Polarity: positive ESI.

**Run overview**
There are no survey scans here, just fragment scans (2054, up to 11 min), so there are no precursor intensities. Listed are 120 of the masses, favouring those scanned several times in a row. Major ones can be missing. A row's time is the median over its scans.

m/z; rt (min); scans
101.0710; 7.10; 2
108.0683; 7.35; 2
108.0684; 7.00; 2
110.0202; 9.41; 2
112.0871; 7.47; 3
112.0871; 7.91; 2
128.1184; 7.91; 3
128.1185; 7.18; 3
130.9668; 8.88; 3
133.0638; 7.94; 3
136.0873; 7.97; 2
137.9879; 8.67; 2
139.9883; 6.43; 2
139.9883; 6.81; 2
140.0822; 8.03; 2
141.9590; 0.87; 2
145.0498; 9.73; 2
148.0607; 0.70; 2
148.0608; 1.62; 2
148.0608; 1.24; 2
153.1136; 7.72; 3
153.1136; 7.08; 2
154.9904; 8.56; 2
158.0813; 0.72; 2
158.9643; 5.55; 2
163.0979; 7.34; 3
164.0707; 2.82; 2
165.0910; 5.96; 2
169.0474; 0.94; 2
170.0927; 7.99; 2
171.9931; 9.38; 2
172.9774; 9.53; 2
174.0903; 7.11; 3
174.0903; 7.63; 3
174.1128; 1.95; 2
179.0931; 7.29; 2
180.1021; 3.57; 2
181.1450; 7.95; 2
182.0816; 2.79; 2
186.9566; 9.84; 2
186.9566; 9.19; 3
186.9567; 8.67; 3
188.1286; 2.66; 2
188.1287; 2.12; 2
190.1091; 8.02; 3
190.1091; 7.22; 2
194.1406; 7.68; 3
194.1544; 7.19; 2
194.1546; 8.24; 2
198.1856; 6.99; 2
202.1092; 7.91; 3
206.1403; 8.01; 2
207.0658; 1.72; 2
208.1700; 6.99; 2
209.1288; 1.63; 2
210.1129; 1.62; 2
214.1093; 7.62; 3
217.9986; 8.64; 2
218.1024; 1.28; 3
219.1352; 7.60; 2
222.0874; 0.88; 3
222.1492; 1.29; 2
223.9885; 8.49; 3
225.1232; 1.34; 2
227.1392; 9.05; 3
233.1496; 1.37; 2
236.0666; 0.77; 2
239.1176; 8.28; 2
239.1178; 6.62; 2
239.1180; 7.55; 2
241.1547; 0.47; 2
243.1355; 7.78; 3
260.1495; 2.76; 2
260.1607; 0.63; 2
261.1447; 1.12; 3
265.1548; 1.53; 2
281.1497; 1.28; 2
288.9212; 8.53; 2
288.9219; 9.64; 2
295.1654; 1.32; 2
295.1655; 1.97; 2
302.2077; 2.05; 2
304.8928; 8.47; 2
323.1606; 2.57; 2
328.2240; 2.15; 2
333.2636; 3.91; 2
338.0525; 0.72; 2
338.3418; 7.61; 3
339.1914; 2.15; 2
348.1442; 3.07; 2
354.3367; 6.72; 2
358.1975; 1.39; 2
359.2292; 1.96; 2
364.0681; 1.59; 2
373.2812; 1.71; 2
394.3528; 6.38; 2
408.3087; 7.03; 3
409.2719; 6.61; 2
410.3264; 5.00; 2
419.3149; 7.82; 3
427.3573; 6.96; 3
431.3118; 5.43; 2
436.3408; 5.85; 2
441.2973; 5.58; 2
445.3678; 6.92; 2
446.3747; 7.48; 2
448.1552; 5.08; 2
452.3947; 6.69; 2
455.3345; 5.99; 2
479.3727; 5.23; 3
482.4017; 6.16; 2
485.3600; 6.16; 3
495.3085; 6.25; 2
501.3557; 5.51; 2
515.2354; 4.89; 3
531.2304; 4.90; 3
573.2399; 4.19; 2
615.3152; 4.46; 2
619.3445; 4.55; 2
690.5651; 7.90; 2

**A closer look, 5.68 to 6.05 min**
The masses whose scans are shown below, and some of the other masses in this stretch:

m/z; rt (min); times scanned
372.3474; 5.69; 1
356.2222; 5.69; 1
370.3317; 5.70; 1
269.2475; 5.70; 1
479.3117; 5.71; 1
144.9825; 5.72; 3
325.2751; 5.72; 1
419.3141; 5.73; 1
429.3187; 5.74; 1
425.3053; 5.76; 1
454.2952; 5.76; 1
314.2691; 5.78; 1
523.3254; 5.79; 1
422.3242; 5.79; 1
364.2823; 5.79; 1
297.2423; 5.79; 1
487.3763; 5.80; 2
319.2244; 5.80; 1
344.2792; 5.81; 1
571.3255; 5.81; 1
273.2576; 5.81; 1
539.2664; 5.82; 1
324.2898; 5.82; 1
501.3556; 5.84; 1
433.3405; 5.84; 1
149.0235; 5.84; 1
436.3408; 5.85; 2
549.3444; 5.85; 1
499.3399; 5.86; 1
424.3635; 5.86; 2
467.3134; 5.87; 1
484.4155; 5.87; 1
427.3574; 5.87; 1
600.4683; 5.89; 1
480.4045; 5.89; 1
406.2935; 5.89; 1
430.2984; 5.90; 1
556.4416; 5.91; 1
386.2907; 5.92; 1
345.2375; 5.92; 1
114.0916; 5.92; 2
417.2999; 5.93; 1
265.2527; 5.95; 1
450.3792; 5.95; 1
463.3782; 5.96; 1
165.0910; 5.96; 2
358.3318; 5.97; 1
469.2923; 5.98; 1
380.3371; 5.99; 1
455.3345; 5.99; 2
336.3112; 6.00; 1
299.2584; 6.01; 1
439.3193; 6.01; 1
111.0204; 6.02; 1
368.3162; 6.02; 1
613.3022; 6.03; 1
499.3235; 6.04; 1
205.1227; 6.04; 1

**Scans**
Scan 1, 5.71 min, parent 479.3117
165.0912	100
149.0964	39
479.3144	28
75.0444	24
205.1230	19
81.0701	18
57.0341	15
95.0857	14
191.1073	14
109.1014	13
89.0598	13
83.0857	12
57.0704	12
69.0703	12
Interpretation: Best ion formula, uncertain: C26H43N2O6+.
Assigned peaks:
  479.3144 C26H43N2O6+ precursor
  205.1230 C13H17O2+
  191.1073 C12H15O2+
  165.0912 C10H13O2+
  149.0964 C10H13O+
  109.1014 C8H13+
  95.0857 C7H11+
  83.0857 C6H11+
  81.0701 C6H9+
  75.0444 C3H7O2+
  69.0703 C5H9+
  57.0704 C4H9+
  57.0341 C3H5O+

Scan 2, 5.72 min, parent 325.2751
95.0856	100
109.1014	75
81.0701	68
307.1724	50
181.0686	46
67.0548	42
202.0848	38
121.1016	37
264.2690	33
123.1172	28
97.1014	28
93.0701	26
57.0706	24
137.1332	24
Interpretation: Best ion formula, uncertain: C20H37O3+. This scan alone may not settle the call.
Assigned peaks:
  137.1332 C10H17+
  123.1172 C9H15+
  121.1016 C9H13+
  109.1014 C8H13+
  97.1014 C7H13+
  95.0856 C7H11+
  93.0701 C7H9+
  81.0701 C6H9+
  67.0548 C5H7+
  57.0706 C4H9+

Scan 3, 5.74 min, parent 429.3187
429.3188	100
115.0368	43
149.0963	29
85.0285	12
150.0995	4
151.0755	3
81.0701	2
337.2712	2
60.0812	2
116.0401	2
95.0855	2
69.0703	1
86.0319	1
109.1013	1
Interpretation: C22H46NaO6+; most likely C22H46O6 as [M+Na]+. No structure assigned.
Assigned peaks:
  429.3188 C22H46NaO6+ precursor
  337.2712 C19H38NaO3+ loss of C3H8O3
  151.0755 C9H11O2+
  149.0963 C10H13O+
  115.0368 C3H8NaO3+
  85.0285 C4H5O2+
  81.0701 C6H9+

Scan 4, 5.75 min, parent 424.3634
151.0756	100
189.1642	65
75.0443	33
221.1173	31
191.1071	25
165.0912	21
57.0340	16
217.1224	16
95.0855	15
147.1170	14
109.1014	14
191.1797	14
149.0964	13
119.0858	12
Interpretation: C22H50NO6+; most likely C22H46O6 as [M+NH4]+. No structure assigned. This scan alone may not settle the call.
Assigned peaks:
  191.1797 C14H23+
  189.1642 C14H21+
  165.0912 C10H13O2+
  151.0756 C9H11O2+
  149.0964 C10H13O+
  147.1170 C11H15+
  119.0858 C9H11+
  109.1014 C8H13+
  95.0855 C7H11+
  75.0443 C3H7O2+
  57.0340 C3H5O+
Structure candidates for C22H46O6 [M+NH4]+, most likely first:
  3-[16-(2,3-dihydroxypropoxy)hexadecoxy]propane-1,2-diol, OCC(O)COCCCCCCCCCCCCCCCCOCC(O)CO 0.19
  not listed 0.81

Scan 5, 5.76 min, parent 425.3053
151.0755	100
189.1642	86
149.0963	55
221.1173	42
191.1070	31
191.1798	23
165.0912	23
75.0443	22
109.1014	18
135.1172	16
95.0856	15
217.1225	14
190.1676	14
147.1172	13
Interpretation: Best ion formula, uncertain: C28H41O3+.
Assigned peaks:
  221.1173 C13H17O3+
  217.1225 C14H17O2+
  191.1798 C14H23+
  191.1070 C12H15O2+
  189.1642 C14H21+
  165.0912 C10H13O2+
  151.0755 C9H11O2+
  149.0963 C10H13O+
  147.1172 C11H15+
  135.1172 C10H15+
  109.1014 C8H13+
  95.0856 C7H11+
  75.0443 C3H7O2+

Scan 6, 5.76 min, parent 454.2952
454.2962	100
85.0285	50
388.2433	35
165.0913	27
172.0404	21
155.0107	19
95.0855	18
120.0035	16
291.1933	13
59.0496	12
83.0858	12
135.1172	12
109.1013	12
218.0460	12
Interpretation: Low-mass fragments fit 135.1172 C10H15+, 109.1013 C8H13+, 95.0855 C7H11+, 85.0285 C4H5O2+, 83.0858 C6H11+, 59.0496 C3H7O+.

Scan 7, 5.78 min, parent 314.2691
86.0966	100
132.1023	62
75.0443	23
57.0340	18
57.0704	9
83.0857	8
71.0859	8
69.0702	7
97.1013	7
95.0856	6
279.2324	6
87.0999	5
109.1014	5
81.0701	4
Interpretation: C18H36NO3+; most likely C18H35NO3 as [M+H]+. No structure assigned. Likely class: Carboxylic acids and derivatives.
Assigned peaks:
  279.2324 C18H31O2+ loss of H2O + NH3
  132.1023 C6H14NO2+
  109.1014 C8H13+
  97.1013 C7H13+
  95.0856 C7H11+
  86.0966 C5H12N+
  83.0857 C6H11+
  81.0701 C6H9+
  75.0443 C3H7O2+
  71.0859 C5H11+
  69.0702 C5H9+
  57.0704 C4H9+
  57.0340 C3H5O+

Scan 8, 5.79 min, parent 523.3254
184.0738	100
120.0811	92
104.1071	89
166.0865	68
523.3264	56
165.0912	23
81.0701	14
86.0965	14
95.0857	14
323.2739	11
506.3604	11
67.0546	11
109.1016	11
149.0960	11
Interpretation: Low-mass fragments fit 149.0960 C10H13O+, 120.0811 C8H10N+, 109.1016 C8H13+, 104.1071 C5H14NO+, 95.0857 C7H11+, 86.0965 C5H12N+, 81.0701 C6H9+, 67.0546 C5H7+. Possible markers: 120.0811 (phenylalanine immonium), 104.1071 (choline).

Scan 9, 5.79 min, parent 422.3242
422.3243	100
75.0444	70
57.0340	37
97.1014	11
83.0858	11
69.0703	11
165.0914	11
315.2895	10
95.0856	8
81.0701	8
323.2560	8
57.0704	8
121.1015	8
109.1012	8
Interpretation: C23H45NNaO4+; most likely C23H45NO4 as [M+Na]+. No structure assigned. Likely class: Carboxylic acids and derivatives. Another ion of the same compound would help confirm this.
Assigned peaks:
  422.3243 C23H45NNaO4+ precursor
  323.2560 C18H36NaO3+ loss of C5H9NO
  315.2895 C19H39O3+
  165.0914 C10H13O2+
  121.1015 C9H13+
  109.1012 C8H13+
  97.1014 C7H13+
  95.0856 C7H11+
  83.0858 C6H11+
  81.0701 C6H9+
  75.0444 C3H7O2+
  69.0703 C5H9+
  57.0704 C4H9+
  57.0340 C3H5O+

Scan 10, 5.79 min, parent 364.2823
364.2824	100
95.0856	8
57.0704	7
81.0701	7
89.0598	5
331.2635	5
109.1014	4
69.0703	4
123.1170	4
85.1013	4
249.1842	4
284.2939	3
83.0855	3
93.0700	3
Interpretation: [M+Na]+ of C20H39NO3; probably N-octadecanoyl-glycine, CCCCCCCCCCCCCCCCCC(=O)NCC(=O)O or a near isomer. Another ion of the same compound would help confirm this.
Assigned peaks:
  364.2824 C20H39NNaO3+ precursor
  123.1170 C9H15+
  109.1014 C8H13+
  95.0856 C7H11+
  93.0700 C7H9+
  85.1013 C6H13+
  83.0855 C6H11+
  81.0701 C6H9+
  69.0703 C5H9+
  57.0704 C4H9+

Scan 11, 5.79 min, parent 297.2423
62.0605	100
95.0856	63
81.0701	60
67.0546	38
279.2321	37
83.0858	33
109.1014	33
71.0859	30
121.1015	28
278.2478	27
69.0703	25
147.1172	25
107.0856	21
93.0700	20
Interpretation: Ion formula C18H33O3+; adduct and structure open.
Assigned peaks:
  279.2321 C18H31O2+ loss of H2O
  147.1172 C11H15+
  121.1015 C9H13+
  109.1014 C8H13+
  107.0856 C8H11+
  95.0856 C7H11+
  93.0700 C7H9+
  83.0858 C6H11+
  81.0701 C6H9+
  71.0859 C5H11+
  69.0703 C5H9+
  67.0546 C5H7+

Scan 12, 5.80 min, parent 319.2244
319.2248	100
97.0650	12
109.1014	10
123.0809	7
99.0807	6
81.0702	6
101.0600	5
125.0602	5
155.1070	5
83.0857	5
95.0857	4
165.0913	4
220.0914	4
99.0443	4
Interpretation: Best ion formula, uncertain: C18H32NaO3+. This scan alone may not settle the call.
Assigned peaks:
  319.2248 C18H32NaO3+ precursor
  165.0913 C10H13O2+
  155.1070 C9H15O2+
  125.0602 C7H9O2+
  123.0809 C8H11O+
  109.1014 C8H13+
  101.0600 C5H9O2+
  99.0807 C6H11O+
  99.0443 C5H7O2+
  97.0650 C6H9O+
  95.0857 C7H11+
  83.0857 C6H11+
  81.0702 C6H9+

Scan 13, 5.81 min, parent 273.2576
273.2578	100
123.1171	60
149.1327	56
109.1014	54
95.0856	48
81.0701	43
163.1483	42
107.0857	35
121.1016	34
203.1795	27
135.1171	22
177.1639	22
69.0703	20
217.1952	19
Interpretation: Ion formula C20H33+; adduct and structure open.
Assigned peaks:
  273.2578 C20H33+ precursor
  217.1952 C16H25+ loss of C4H8
  203.1795 C15H23+ loss of C5H10
  177.1639 C13H21+ loss of C7H12
  163.1483 C12H19+
  149.1327 C11H17+
  135.1171 C10H15+
  123.1171 C9H15+
  121.1016 C9H13+
  109.1014 C8H13+
  107.0857 C8H11+
  95.0856 C7H11+
  81.0701 C6H9+
  69.0703 C5H9+

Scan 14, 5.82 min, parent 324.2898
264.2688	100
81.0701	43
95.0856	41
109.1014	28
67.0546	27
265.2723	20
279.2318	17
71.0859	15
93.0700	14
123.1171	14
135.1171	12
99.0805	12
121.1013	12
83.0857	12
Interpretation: Likely the lipid Cer 20:1;O2 (C20H39NO3, [M+H-H2O]+).
Assigned peaks:
  279.2318 C18H31O2+ loss of C2H7N
  264.2688 C18H34N+ loss of C2H4O2
  135.1171 C10H15+
  123.1171 C9H15+
  121.1013 C9H13+
  109.1014 C8H13+
  99.0805 C6H11O+
  95.0856 C7H11+
  93.0700 C7H9+
  83.0857 C6H11+
  81.0701 C6H9+
  71.0859 C5H11+
  67.0546 C5H7+

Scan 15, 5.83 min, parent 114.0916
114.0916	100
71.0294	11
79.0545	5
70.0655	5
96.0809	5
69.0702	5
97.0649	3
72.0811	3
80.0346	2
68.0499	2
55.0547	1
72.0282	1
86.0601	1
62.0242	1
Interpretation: Ion formula C6H12NO+; adduct and structure open.
Assigned peaks:
  114.0916 C6H12NO+ precursor
  97.0649 C6H9O+ loss of NH3
  96.0809 C6H10N+ loss of H2O
  86.0601 C4H8NO+ loss of C2H4
  79.0545 C6H7+ loss of H2O + NH3
  72.0811 C4H10N+ loss of C2H2O
  70.0655 C4H8N+ loss of C2H4O
  69.0702 C5H9+ loss of CH3NO
  68.0499 C4H6N+ loss of C2H6O
  55.0547 C4H7+ loss of C2H5NO

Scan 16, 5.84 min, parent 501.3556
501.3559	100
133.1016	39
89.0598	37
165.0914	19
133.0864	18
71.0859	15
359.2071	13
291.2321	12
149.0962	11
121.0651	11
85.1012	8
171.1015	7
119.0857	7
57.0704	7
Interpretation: C29H50NaO5+; most likely C29H50O5 as [M+Na]+. No structure assigned. Likely class: Prenol lipids. Another ion of the same compound would help confirm this.
Assigned peaks:
  501.3559 C29H50NaO5+ precursor
  291.2321 C19H31O2+
  171.1015 C9H15O3+
  165.0914 C10H13O2+
  149.0962 C10H13O+
  133.1016 C10H13+
  121.0651 C8H9O+
  119.0857 C9H11+
  85.1012 C6H13+
  71.0859 C5H11+
  57.0704 C4H9+

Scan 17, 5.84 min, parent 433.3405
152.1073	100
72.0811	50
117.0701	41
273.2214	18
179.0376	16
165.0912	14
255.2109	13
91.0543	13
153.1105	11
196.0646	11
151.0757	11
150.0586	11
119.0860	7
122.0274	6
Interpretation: Low-mass fragments fit 152.1073 C9H14NO+, 151.0757 C9H11O2+, 119.0860 C9H11+, 117.0701 C9H9+, 91.0543 C7H7+, 72.0811 C4H10N+.

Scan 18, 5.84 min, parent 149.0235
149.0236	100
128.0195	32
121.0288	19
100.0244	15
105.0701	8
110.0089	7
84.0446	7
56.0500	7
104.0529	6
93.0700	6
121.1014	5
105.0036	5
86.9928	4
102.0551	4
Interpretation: Ion formula C8H5O3+; adduct and structure open. This scan alone may not settle the call.

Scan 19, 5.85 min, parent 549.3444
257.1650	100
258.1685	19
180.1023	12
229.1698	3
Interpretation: Ranked ion formulas (unconfirmed): C32H45N4O4+ 0.09.

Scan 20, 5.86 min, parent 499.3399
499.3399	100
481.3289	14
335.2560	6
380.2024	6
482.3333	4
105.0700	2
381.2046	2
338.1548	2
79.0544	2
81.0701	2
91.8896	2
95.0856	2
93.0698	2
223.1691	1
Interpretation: Best ion formula, uncertain: C29H48NaO5+.
Assigned peaks:
  499.3399 C29H48NaO5+ precursor
  481.3289 C29H46NaO4+ loss of H2O
  335.2560 C19H36NaO3+
  223.1691 C14H23O2+
  105.0700 C8H9+
  95.0856 C7H11+
  93.0698 C7H9+
  81.0701 C6H9+
  79.0544 C6H7+

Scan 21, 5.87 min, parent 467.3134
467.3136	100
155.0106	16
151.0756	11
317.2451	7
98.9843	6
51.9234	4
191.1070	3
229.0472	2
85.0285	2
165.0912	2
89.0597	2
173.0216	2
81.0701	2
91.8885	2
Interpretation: Best ion formula, uncertain: C28H44NaO4+.
Assigned peaks:
  467.3136 C28H44NaO4+ precursor
  317.2451 C19H34NaO2+
  229.0472 C11H10NaO4+
  191.1070 C12H15O2+
  173.0216 C8H6NaO3+
  165.0912 C10H13O2+
  151.0756 C9H11O2+
  85.0285 C4H5O2+
  81.0701 C6H9+

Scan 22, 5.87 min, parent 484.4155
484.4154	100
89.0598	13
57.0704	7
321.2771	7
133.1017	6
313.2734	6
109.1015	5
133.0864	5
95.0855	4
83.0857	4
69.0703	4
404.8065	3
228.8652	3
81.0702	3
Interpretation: Best ion formula, uncertain: C32H54NO2+.

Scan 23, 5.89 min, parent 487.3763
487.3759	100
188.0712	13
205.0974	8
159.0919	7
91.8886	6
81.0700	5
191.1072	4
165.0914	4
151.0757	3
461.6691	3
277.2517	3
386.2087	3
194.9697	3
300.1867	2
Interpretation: Low-mass fragments fit 159.0919 C10H11N2+, 81.0700 C6H9+. Possible markers: 159.0919 (tryptophan immonium).

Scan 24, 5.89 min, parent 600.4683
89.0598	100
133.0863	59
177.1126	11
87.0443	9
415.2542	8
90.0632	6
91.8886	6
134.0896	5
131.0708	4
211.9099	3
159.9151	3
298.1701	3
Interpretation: [M+NH4]+ of C30H62O10; probably Polidocanol, CCCCCCCCCCCCOCCOCCOCCOCCOCCOCCOCCOCCOCCO or a near isomer. Likely class: Organooxygen compounds.
Assigned peaks:
  415.2542 C18H39O10+
  177.1126 C8H17O4+
  133.0863 C6H13O3+
  89.0598 C4H9O2+
  87.0443 C4H7O2+

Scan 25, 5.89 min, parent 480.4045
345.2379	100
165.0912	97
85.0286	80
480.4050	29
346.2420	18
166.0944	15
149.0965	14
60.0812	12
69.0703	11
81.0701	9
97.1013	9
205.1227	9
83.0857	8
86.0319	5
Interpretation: C29H54NO4+; most likely C29H50O4 as [M+NH4]+. No structure assigned. Likely class: Prenol lipids.
Assigned peaks:
  480.4050 C29H54NO4+ precursor
  205.1227 C13H17O2+
  165.0912 C10H13O2+
  149.0965 C10H13O+
  97.1013 C7H13+
  85.0286 C4H5O2+
  83.0857 C6H11+
  81.0701 C6H9+
  69.0703 C5H9+

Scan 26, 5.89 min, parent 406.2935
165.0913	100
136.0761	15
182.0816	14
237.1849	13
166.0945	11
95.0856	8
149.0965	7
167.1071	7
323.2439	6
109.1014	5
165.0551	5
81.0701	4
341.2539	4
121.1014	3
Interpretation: C24H40NO4+; most likely C24H36O4 as [M+NH4]+. No structure assigned.
Assigned peaks:
  237.1849 C15H25O2+
  182.0816 C9H12NO3+
  167.1071 C10H15O2+
  165.0913 C10H13O2+
  165.0551 C9H9O3+
  149.0965 C10H13O+
  109.1014 C8H13+
  95.0856 C7H11+
  81.0701 C6H9+

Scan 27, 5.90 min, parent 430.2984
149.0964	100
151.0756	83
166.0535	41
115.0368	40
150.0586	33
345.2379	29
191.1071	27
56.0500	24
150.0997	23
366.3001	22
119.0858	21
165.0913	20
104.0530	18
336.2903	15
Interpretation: C23H44NO4S+; most likely C23H43NO4S as [M+H]+. No structure assigned. This scan alone may not settle the call.
Assigned peaks:
  366.3001 C22H40NO3+ loss of CH4OS
  336.2903 C21H38NO2+ loss of C2H6O2S
  191.1071 C12H15O2+
  166.0535 C5H12NO3S+
  165.0913 C10H13O2+
  151.0756 C9H11O2+
  150.0586 C5H12NO2S+
  149.0964 C10H13O+
  119.0858 C9H11+
  104.0530 C4H10NS+
  56.0500 C3H6N+

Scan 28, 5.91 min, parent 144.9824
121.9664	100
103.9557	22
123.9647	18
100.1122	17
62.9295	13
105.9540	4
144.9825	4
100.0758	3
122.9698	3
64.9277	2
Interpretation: Likely inorganic or metal-containing ion.

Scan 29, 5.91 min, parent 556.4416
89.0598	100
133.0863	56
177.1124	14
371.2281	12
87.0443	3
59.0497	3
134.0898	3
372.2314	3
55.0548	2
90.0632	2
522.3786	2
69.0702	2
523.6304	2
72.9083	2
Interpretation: [M+NH4]+ of C28H58O9; probably Octaethylene glycol monododecyl ether, CCCCCCCCCCCCOCCOCCOCCOCCOCCOCCOCCOCCO or a near isomer. Likely class: Organooxygen compounds.
Assigned peaks:
  371.2281 C16H35O9+
  177.1124 C8H17O4+
  133.0863 C6H13O3+
  89.0598 C4H9O2+

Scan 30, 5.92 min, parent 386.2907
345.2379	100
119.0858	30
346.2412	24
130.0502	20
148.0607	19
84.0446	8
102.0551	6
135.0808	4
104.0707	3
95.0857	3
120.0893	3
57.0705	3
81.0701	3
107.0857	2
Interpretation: Ion formula C21H40NO5+; adduct and structure open. Some main peaks are unassigned, so the spectrum may be mixed.

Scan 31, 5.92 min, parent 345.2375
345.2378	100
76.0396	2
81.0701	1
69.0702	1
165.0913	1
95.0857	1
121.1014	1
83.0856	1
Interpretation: Ranked ion formulas (unconfirmed): C17H33N2O5+ 0.50. If right, neutral C17H32N2O5, [M+H]+. If C17H33N2O5+: assigned ions: 165.0913 C10H13O2+, 121.1014 C9H13+, 95.0857 C7H11+, 83.0856 C6H11+, 81.0701 C6H9+, 76.0396 C2H6NO2+, 69.0702 C5H9+.

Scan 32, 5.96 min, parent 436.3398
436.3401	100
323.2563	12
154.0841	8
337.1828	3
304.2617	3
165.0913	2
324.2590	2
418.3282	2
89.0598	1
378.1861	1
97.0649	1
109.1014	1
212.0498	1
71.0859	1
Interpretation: Best ion formula, uncertain: C24H47NNaO4+.
Assigned peaks:
  436.3401 C24H47NNaO4+ precursor
  323.2563 C18H36NaO3+
  304.2617 C18H35NNaO+
  165.0913 C10H13O2+
  154.0841 C6H13NNaO2+
  109.1014 C8H13+
  97.0649 C6H9O+
  71.0859 C5H11+

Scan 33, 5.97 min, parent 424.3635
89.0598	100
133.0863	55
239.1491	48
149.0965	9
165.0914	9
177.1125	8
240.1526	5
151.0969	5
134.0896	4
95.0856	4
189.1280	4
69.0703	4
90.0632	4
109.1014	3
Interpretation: [M+NH4]+ of C22H46O6; probably Laureth-5, CCCCCCCCCCCCOCCOCCOCCOCCOCCO or a near isomer. Likely class: Organooxygen compounds.
Assigned peaks:
  239.1491 C10H23O6+
  165.0914 C10H13O2+
  151.0969 C6H15O4+
  149.0965 C10H13O+

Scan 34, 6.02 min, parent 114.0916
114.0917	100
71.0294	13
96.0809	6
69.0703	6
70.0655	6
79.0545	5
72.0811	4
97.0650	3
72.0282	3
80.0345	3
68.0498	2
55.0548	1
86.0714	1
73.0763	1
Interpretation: C6H12NO+; most likely C6H11NO as [M+H]+. No structure assigned.
Assigned peaks:
  114.0917 C6H12NO+ precursor
  97.0650 C6H9O+ loss of NH3
  96.0809 C6H10N+ loss of H2O
  79.0545 C6H7+ loss of H2O + NH3
  72.0811 C4H10N+ loss of C2H2O
  70.0655 C4H8N+ loss of C2H4O
  69.0703 C5H9+ loss of CH3NO
  68.0498 C4H6N+ loss of C2H6O
  55.0548 C4H7+ loss of C2H5NO

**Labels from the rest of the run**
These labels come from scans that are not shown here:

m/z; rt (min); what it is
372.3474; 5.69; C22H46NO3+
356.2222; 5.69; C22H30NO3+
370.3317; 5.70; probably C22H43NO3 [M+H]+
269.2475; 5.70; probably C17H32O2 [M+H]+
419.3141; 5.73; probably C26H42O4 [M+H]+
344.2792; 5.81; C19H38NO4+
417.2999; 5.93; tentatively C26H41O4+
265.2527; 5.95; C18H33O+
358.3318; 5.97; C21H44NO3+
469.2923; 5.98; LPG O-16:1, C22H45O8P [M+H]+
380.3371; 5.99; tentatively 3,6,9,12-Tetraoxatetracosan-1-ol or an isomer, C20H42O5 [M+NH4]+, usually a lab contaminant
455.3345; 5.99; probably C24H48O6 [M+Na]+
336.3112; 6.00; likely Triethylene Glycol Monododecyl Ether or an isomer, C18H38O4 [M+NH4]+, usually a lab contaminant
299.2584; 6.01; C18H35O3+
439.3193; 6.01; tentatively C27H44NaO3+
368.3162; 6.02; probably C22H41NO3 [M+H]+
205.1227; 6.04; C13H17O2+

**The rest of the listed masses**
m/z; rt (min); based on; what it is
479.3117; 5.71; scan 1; tentatively C26H43N2O6+
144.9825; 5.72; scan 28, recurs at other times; probably an inorganic or metal-containing ion (perhaps background, or a peak's tail)
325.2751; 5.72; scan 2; tentatively C20H37O3+
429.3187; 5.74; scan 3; probably C22H46O6 [M+Na]+
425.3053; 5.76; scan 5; tentatively C28H41O3+
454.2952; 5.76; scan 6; unknown
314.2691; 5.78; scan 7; probably C18H35NO3 [M+H]+
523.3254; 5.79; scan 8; unknown
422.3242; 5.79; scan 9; probably C23H45NO4 [M+Na]+
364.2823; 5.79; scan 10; likely N-octadecanoyl-glycine or an isomer, C20H39NO3 [M+Na]+
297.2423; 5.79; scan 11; C18H33O3+
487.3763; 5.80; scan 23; unknown
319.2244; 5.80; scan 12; tentatively C18H32NaO3+
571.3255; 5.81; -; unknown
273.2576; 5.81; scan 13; C20H33+
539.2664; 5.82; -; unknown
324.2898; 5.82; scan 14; likely Cer 20:1;O2, C20H39NO3 [M+H-H2O]+
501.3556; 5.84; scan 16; probably C29H50O5 [M+Na]+
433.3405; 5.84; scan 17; unknown
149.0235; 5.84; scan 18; probably C8H5O3+
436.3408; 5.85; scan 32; tentatively C24H47NNaO4+
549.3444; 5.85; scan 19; unknown
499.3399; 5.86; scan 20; tentatively C29H48NaO5+
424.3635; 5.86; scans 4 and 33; likely Laureth-5 or an isomer, C22H46O6 [M+NH4]+, usually a lab contaminant
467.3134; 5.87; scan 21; tentatively C28H44NaO4+
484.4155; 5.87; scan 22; tentatively C32H54NO2+
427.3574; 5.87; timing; probably [M+H-2H2O]+ of the molecule that gives 480.4045 (C29H50O4)
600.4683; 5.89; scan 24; likely Polidocanol or an isomer, C30H62O10 [M+NH4]+, usually a lab contaminant
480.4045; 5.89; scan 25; probably C29H50O4 [M+NH4]+
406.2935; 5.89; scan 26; probably C24H36O4 [M+NH4]+
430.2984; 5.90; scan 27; probably C23H43NO4S [M+H]+
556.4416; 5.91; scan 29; likely Octaethylene glycol monododecyl ether or an isomer, C28H58O9 [M+NH4]+, usually a lab contaminant
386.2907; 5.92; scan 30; probably C21H40NO5+ (the spectrum may be mixed)
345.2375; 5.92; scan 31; unknown
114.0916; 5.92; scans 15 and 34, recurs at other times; probably C6H11NO [M+H]+ (perhaps background, or a peak's tail)
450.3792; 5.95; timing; probably [M+NH4]+ of the molecule that gives 455.3345 (C24H48O6)
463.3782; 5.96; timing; probably [M+H]+ of the molecule that gives 480.4045 (C29H50O4)
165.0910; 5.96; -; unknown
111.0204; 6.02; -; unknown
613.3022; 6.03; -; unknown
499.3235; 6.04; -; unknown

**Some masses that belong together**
- At 5.89 min, 3 masses probably come from one molecule, C29H50O4: 480.4045 [M+NH4]+, 463.3782 [M+H]+ and 427.3574 [M+H-2H2O]+.
- At 5.99 min, 2 masses probably come from one molecule, C24H48O6: 455.3345 [M+Na]+ and 450.3792 [M+NH4]+.